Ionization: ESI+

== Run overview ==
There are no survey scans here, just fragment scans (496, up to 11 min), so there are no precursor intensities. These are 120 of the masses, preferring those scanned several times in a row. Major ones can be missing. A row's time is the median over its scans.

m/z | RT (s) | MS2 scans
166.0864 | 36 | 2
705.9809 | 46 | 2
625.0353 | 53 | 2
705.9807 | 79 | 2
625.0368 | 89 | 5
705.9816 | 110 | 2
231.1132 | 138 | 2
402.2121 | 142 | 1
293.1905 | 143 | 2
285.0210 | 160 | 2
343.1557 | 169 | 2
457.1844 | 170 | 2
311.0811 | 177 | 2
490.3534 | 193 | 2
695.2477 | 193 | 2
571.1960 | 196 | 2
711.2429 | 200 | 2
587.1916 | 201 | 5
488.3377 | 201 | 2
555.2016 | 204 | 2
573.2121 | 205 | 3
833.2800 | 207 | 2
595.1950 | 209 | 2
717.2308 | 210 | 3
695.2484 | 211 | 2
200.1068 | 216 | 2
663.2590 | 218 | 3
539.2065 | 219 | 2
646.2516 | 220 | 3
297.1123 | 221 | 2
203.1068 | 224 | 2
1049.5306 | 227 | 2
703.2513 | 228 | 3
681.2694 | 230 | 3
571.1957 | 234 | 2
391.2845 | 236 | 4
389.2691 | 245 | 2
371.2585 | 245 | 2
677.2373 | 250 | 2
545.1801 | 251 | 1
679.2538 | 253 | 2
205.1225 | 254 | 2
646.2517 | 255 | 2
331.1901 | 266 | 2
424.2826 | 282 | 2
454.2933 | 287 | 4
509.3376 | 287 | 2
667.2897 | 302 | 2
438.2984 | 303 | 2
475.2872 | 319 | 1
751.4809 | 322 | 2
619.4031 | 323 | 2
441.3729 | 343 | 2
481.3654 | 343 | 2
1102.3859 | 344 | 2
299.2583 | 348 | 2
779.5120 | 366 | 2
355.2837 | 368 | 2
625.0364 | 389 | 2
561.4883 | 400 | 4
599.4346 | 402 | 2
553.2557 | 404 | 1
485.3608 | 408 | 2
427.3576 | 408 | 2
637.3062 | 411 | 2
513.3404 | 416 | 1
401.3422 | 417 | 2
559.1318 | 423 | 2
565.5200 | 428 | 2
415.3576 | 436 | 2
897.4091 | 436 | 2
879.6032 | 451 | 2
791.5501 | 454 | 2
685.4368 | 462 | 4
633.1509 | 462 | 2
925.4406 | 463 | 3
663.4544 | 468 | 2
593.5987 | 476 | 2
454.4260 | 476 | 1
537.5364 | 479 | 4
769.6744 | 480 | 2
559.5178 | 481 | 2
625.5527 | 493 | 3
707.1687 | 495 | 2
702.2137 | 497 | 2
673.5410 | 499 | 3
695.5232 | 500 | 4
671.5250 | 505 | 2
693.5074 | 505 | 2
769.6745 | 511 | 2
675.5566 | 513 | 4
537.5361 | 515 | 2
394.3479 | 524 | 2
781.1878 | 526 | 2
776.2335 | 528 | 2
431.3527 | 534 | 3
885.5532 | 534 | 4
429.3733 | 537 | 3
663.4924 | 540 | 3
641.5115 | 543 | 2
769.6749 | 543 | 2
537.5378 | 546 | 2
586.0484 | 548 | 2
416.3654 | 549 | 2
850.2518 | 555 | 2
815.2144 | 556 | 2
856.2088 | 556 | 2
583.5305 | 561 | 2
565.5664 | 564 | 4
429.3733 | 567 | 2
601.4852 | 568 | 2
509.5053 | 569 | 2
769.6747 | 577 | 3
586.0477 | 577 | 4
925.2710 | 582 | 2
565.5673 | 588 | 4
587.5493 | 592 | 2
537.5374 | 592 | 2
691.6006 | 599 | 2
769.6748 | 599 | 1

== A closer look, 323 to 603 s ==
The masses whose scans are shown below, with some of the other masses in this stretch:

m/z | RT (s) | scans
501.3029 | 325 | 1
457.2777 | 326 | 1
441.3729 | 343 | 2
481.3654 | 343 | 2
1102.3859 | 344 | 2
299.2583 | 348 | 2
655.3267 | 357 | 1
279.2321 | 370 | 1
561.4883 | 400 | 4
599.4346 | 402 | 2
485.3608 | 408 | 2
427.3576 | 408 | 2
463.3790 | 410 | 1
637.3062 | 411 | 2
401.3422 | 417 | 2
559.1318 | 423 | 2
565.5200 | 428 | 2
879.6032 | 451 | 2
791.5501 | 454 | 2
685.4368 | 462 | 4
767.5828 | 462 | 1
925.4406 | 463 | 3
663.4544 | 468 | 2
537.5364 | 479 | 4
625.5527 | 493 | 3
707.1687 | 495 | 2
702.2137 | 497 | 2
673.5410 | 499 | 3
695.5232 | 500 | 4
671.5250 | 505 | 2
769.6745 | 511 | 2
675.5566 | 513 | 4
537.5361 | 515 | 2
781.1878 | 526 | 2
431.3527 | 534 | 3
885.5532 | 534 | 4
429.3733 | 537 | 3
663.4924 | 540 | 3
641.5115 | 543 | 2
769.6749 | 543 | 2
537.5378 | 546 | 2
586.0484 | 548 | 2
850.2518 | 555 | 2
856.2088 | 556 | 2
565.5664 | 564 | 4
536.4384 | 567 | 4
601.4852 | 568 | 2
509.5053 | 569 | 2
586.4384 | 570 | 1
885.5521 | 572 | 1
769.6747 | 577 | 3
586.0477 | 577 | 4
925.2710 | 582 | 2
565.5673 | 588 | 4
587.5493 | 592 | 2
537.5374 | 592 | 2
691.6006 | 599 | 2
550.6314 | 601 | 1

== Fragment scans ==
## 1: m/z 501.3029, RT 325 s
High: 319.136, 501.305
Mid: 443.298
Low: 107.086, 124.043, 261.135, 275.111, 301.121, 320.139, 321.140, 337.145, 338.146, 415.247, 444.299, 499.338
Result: Tentatively CCCCCCCCCCCC(=O)OCCOCCOCCOCCOCCOCC(=O)O or a related isomer (C24H46O9, [M+Na]+).
Fragment ions:
m/z 107.086 C8H11+
m/z 275.111 C10H20NaO7+
m/z 319.136 C12H24NaO8+
m/z 443.298 C22H44NaO7+
m/z 501.305 C24H46NaO9+ precursor

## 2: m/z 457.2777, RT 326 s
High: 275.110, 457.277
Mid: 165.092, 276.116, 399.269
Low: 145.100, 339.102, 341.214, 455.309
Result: Tentatively CCCCCCCCCCCC(=O)OCCOCCOCCOCCOCC(=O)O or a related isomer (C22H42O8, [M+Na]+). Likely class: Carboxylic acids and derivatives. A better scan would help confirm this.
Fragment ions:
m/z 165.092 C10H13O2+
m/z 275.110 C10H20NaO7+
m/z 457.277 C22H42NaO8+ precursor

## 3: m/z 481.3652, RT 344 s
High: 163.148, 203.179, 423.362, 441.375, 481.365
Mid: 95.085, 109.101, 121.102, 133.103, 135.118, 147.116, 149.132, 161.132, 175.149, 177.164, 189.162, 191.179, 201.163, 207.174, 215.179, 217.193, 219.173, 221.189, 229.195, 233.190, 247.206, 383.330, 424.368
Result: C30H50NaO3+; most likely C30H50O3 as [M+Na]+. No structure assigned.
Fragment ions:
m/z 95.085 C7H11+
m/z 109.101 C8H13+
m/z 121.102 C9H13+
m/z 147.116 C11H15+
m/z 161.132 C12H17+
m/z 163.148 C12H19+
m/z 175.149 C13H19+
m/z 177.164 C13H21+
m/z 191.179 C14H23+
m/z 201.163 C15H21+
m/z 203.179 C15H23+
m/z 207.174 C14H23O+
m/z 215.179 C16H23+
m/z 219.173 C13H24NaO+
m/z 229.195 C17H25+
m/z 233.190 C16H25O+
m/z 247.206 C17H27O+
m/z 383.330 C27H43O+
m/z 423.362 C30H47O+
m/z 481.365 C30H50NaO3+ precursor

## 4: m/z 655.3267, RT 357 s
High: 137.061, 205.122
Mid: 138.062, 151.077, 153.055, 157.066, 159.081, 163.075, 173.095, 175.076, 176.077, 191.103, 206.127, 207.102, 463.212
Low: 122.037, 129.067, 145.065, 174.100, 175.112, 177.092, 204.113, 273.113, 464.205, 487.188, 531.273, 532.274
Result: Tentative composition C40H47O8+.
Candidates for C40H46O8 [M+H]+, with the chance of each:
0.18 CCCc1cc(OC)c2c(c1)C(C)C(c1cc(OC)c(O)c(-c3cc(C4Oc5c(OC)cc(CCC)cc5C4C)cc(OC)c3O)c1)O2
0.06 Argenteane, COc1cc(CC(C)C(C)Cc2ccc3c(c2)OCO3)cc(-c2cc(CC(C)C(C)Cc3ccc4c(c3)OCO4)cc(OC)c2O)c1O
0.76 none of these
Fragment ions:
m/z 137.061 C8H9O2+
m/z 145.065 C10H9O+
m/z 153.055 C8H9O3+
m/z 157.066 C11H9O+
m/z 159.081 C11H11O+
m/z 163.075 C10H11O2+
m/z 175.076 C11H11O2+
m/z 205.122 C13H17O2+
m/z 207.102 C12H15O3+
m/z 463.212 C28H31O6+
m/z 531.273 C33H39O6+

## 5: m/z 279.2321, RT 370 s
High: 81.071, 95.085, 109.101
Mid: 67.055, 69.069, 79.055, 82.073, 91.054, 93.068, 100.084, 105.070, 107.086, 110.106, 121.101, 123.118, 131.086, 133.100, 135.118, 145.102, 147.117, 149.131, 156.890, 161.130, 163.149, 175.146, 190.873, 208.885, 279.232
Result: Probably FA 18:3, C18H30O2, as [M+H]+.
Fragment ions:
m/z 67.055 C5H7+
m/z 69.069 C5H9+
m/z 79.055 C6H7+
m/z 81.071 C6H9+
m/z 91.054 C7H7+
m/z 95.085 C7H11+
m/z 105.070 C8H9+
m/z 107.086 C8H11+
m/z 109.101 C8H13+
m/z 121.101 C9H13+
m/z 131.086 C10H11+
m/z 145.102 C11H13+
m/z 147.117 C11H15+
m/z 163.149 C12H19+
m/z 279.232 C18H31O2+ precursor

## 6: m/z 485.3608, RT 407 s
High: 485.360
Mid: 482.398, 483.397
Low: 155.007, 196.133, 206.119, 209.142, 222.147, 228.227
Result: Composition C29H50NaO4+; not identified further. Another ion of the same compound would help confirm this.

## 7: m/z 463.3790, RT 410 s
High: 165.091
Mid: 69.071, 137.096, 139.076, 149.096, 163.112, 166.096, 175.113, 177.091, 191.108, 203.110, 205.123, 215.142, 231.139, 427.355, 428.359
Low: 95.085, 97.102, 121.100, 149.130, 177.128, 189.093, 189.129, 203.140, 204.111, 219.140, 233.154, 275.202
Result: Tentative composition C29H51O4+. Another ion of the same compound would help confirm this.
Fragment ions:
m/z 97.102 C7H13+
m/z 137.096 C9H13O+
m/z 139.076 C8H11O2+
m/z 149.096 C10H13O+
m/z 163.112 C11H15O+
m/z 165.091 C10H13O2+
m/z 177.091 C11H13O2+
m/z 177.128 C12H17O+
m/z 205.123 C13H17O2+

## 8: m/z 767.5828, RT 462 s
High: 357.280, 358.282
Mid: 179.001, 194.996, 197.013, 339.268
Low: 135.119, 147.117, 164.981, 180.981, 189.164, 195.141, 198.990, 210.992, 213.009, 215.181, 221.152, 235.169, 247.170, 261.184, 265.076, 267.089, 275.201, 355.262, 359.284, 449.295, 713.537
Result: C48H79O7+; most likely C48H78O7 as [M+H]+. No structure assigned. A better scan would help confirm this.
Candidates for C48H78O7 [M+H]+, with the chance of each:
0.12 CC(CCC(=O)OC1CCC2(C)C(C1)CC(O)C1C2CCC2(C)C(C(C)CCC(=O)O)CCC12)C1CCC2C3C(O)CC4CC(O)CCC4(C)C3CCC12C
0.03 CC(CCC(=O)O)C1CCC2C3C(O)CC4CC(OC(=O)CCC(C)C5CCC6C7CCC8CC(O)CCC8(C)C7CC(O)C56C)CCC4(C)C3CCC12C
0.03 CC(CCC(=O)OC1CCC2(C)C(CCC3C2CC(O)C2(C)C(C(C)CCC(=O)O)CCC32)C1)C1CCC2C3CCC4CC(O)CCC4(C)C3CC(O)C12C
0.03 CC(CCC(=O)OC1CCC2(C)C(CCC3C2CC(O)C2(C)C(C(C)CCC(=O)O)CCC32)C1)C1CCC2C3C(O)CC4CC(O)CCC4(C)C3CCC12C
0.79 none of these
Fragment ions:
m/z 339.268 C24H35O+
m/z 357.280 C24H37O2+

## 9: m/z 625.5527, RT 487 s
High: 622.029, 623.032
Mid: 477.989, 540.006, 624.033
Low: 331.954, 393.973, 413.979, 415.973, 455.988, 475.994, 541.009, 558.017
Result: Composition C37H73N2O5+; not identified further. Much of the strong signal is not assigned to this ion.

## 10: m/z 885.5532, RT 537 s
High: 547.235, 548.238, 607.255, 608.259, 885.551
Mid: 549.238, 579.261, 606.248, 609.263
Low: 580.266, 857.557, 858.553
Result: C55H73N4O6+; most likely C55H72N4O6 as [M+H]+. No structure assigned.
Fragment ions:
m/z 547.235 C33H31N4O4+
m/z 579.261 C34H35N4O5+
m/z 606.248 C35H34N4O6+•
m/z 607.255 C35H35N4O6+
m/z 857.557 C54H73N4O5+
m/z 885.551 C55H73N4O6+ precursor

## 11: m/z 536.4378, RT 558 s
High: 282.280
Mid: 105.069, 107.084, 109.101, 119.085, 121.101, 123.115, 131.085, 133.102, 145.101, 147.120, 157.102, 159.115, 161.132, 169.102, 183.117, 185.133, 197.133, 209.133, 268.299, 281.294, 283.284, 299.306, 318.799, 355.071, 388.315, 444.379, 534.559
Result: Small ions: 169.102 C13H13+, 157.102 C12H13+, 145.101 C11H13+, 133.102 C10H13+, 121.101 C9H13+, 109.101 C8H13+.

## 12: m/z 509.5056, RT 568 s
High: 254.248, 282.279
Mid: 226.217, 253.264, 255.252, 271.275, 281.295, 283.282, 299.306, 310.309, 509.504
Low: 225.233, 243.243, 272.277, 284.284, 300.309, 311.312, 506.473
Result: Tentatively N-[2-(tetradecanoylamino)ethyl]hexadecanamide, CCCCCCCCCCCCCCCC(=O)NCCNC(=O)CCCCCCCCCCCCC or a related isomer (C32H64N2O2, [M+H]+).
Fragment ions:
m/z 226.217 C14H28NO+
m/z 253.264 C16H33N2+
m/z 254.248 C16H32NO+
m/z 271.275 C16H35N2O+
m/z 281.295 C18H37N2+
m/z 282.279 C18H36NO+
m/z 299.306 C18H39N2O+
m/z 509.504 C32H65N2O2+ precursor

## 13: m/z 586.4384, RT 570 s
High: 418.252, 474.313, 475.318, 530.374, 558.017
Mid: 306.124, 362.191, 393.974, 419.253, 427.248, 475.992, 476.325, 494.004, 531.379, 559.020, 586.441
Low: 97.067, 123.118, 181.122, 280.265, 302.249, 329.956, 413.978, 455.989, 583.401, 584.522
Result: Tentative composition C36H61NO3P+. A better scan would help confirm this.

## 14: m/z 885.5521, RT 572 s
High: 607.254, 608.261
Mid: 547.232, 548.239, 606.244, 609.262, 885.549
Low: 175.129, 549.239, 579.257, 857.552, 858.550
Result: C55H73N4O6+; most likely C55H72N4O6 as [M+H]+. No structure assigned. Likely class: Tetrapyrroles and derivatives.
Fragment ions:
m/z 547.232 C33H31N4O4+
m/z 607.254 C35H35N4O6+
m/z 608.261 C35H36N4O6+•
m/z 885.549 C55H73N4O6+ precursor

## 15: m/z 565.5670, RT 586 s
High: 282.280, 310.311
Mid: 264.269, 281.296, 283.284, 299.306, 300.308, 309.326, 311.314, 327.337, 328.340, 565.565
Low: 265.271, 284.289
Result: [M+H]+ of C36H72N2O2; probably N-[2-(hexadecanoylamino)ethyl]octadecanamide, CCCCCCCCCCCCCCCCCC(=O)NCCNC(=O)CCCCCCCCCCCCCCC or a near isomer. Likely class: Fatty Acyls.
Fragment ions:
m/z 264.269 C18H34N+
m/z 281.296 C18H37N2+
m/z 282.280 C18H36NO+
m/z 299.306 C18H39N2O+
m/z 309.326 C20H41N2+
m/z 310.311 C20H40NO+
m/z 327.337 C20H43N2O+
m/z 565.565 C36H73N2O2+ precursor

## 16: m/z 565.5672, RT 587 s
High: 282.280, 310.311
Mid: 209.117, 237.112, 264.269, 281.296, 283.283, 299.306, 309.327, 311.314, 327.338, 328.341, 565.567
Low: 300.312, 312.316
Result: [M+H]+ of C36H72N2O2; probably N-[2-(hexadecanoylamino)ethyl]octadecanamide, CCCCCCCCCCCCCCCCCC(=O)NCCNC(=O)CCCCCCCCCCCCCCC or a near isomer. Likely class: Fatty Acyls.
Fragment ions:
m/z 264.269 C18H34N+
m/z 281.296 C18H37N2+
m/z 282.280 C18H36NO+
m/z 299.306 C18H39N2O+
m/z 309.327 C20H41N2+
m/z 310.311 C20H40NO+
m/z 327.338 C20H43N2O+
m/z 565.567 C36H73N2O2+ precursor

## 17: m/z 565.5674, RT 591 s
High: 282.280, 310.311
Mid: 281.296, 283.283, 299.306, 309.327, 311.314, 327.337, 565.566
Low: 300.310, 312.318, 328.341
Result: [M+H]+ of C36H72N2O2; probably N-[2-(hexadecanoylamino)ethyl]octadecanamide, CCCCCCCCCCCCCCCCCC(=O)NCCNC(=O)CCCCCCCCCCCCCCC or a near isomer.
Fragment ions:
m/z 281.296 C18H37N2+
m/z 282.280 C18H36NO+
m/z 299.306 C18H39N2O+
m/z 309.327 C20H41N2+
m/z 310.311 C20H40NO+
m/z 327.337 C20H43N2O+
m/z 565.566 C36H73N2O2+ precursor

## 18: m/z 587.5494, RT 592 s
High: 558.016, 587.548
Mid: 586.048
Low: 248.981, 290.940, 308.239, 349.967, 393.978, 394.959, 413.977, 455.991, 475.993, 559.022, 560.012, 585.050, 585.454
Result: Elutes with scan 15, and the two masses fit one molecule, C36H72N2O2, as [M+H]+ there and [M+Na]+ here. The ion is then C36H72N2NaO2+.

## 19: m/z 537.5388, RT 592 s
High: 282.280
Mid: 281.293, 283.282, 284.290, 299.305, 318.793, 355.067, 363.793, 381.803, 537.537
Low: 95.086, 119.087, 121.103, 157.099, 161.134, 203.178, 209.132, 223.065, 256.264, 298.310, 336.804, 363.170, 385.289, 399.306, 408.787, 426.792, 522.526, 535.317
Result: Tentatively N-[2-(hexadecanoylamino)ethyl]hexadecanamide, CCCCCCCCCCCCCCCC(=O)NCCNC(=O)CCCCCCCCCCCCCCC or a related isomer (C34H68N2O2, [M+H]+).
Candidates for C34H68N2O2 [M+H]+, with the chance of each:
0.43 N-[2-(hexadecanoylamino)ethyl]hexadecanamide, CCCCCCCCCCCCCCCC(=O)NCCNC(=O)CCCCCCCCCCCCCCC
0.57 none of these
Fragment ions:
m/z 282.280 C18H36NO+
m/z 299.305 C18H39N2O+
m/z 537.537 C34H69N2O2+ precursor

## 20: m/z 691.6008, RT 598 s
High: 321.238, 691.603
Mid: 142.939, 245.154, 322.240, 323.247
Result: Tentative composition C45H80NaO3+. A better scan would help confirm this.

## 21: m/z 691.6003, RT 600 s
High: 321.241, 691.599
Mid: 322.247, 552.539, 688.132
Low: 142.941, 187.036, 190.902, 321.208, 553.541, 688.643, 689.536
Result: Tentative composition C45H80NaO3+. A better scan would help confirm this.
Fragment ions:
m/z 321.241 C18H34NaO3+
m/z 691.599 C45H80NaO3+ precursor

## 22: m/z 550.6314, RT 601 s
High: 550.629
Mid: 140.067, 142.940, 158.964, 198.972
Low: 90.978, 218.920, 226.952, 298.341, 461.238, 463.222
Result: Likely inorganic or metal-containing ion.

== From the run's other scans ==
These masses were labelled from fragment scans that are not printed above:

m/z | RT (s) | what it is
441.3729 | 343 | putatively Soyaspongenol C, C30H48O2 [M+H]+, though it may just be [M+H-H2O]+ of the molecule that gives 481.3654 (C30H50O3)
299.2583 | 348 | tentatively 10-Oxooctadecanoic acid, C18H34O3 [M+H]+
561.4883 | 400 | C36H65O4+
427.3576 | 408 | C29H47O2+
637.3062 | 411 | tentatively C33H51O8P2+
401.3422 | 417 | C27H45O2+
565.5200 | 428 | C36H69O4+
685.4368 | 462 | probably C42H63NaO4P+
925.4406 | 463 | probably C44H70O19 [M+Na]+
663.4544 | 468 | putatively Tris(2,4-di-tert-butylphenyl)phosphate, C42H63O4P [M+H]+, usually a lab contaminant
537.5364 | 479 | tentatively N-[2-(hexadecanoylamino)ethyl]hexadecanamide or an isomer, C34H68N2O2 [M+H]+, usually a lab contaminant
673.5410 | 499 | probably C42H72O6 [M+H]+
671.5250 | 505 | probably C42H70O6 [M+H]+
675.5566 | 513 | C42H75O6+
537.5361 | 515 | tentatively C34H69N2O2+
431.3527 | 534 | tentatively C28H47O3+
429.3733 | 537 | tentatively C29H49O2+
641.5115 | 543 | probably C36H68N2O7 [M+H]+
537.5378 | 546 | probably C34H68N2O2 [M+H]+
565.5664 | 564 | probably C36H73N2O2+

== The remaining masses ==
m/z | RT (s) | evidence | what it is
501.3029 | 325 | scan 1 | tentatively CCCCCCCCCCCC(=O)OCCOCCOCCOCCOCCOCC(=O)O or an isomer, C24H46O9 [M+Na]+, usually a lab contaminant
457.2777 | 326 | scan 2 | tentatively CCCCCCCCCCCC(=O)OCCOCCOCCOCCOCC(=O)O or an isomer, C22H42O8 [M+Na]+, usually a lab contaminant
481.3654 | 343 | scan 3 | probably C30H50O3 [M+Na]+
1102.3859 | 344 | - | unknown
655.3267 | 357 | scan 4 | tentatively C40H47O8+
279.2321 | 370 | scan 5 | likely FA 18:3, C18H30O2 [M+H]+
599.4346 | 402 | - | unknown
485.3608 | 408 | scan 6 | probably C29H50NaO4+
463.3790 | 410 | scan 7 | tentatively C29H51O4+
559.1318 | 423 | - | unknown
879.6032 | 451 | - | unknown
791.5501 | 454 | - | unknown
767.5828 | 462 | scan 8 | probably C48H78O7 [M+H]+
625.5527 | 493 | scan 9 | probably C37H73N2O5+ (the spectrum may be mixed)
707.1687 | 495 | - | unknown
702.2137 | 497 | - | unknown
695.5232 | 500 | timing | probably [M+Na]+ of the molecule that gives 673.5410 (C42H72O6)
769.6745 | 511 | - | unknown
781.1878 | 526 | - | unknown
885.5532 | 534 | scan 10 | probably C55H72N4O6 [M+H]+
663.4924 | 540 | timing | probably [M+Na]+ of the molecule that gives 641.5115 (C36H68N2O7)
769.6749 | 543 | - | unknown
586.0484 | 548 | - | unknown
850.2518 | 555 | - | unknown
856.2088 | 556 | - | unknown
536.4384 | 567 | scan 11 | unknown
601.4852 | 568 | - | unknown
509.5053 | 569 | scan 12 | tentatively N-[2-(tetradecanoylamino)ethyl]hexadecanamide or an isomer, C32H64N2O2 [M+H]+, usually a lab contaminant
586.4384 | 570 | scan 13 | tentatively C36H61NO3P+
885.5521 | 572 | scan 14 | probably C55H72N4O6 [M+H]+
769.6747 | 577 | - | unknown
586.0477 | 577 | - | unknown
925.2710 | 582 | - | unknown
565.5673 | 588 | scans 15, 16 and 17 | likely N-[2-(hexadecanoylamino)ethyl]octadecanamide or an isomer, C36H72N2O2 [M+H]+, usually a lab contaminant
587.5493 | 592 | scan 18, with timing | probably [M+Na]+ of the molecule that gives 565.5673 (likely N-[2-(hexadecanoylamino)ethyl]octadecanamide or an isomer), usually a lab contaminant
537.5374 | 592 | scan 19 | tentatively N-[2-(hexadecanoylamino)ethyl]hexadecanamide or an isomer, C34H68N2O2 [M+H]+, usually a lab contaminant
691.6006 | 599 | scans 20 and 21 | tentatively C45H80NaO3+
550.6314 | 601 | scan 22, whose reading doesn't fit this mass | unknown

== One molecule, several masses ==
- At 499 s, 2 masses probably come from one molecule, C42H72O6: 673.5410 [M+H]+ and 695.5232 [M+Na]+.
- At 543 s, 2 masses probably come from one molecule, C36H68N2O7: 641.5115 [M+H]+ and 663.4924 [M+Na]+.
- At 588 s, 2 masses probably come from one molecule, likely N-[2-(hexadecanoylamino)ethyl]octadecanamide or an isomer (C36H72N2O2), usually a lab contaminant: 565.5673 [M+H]+ and 587.5493 [M+Na]+.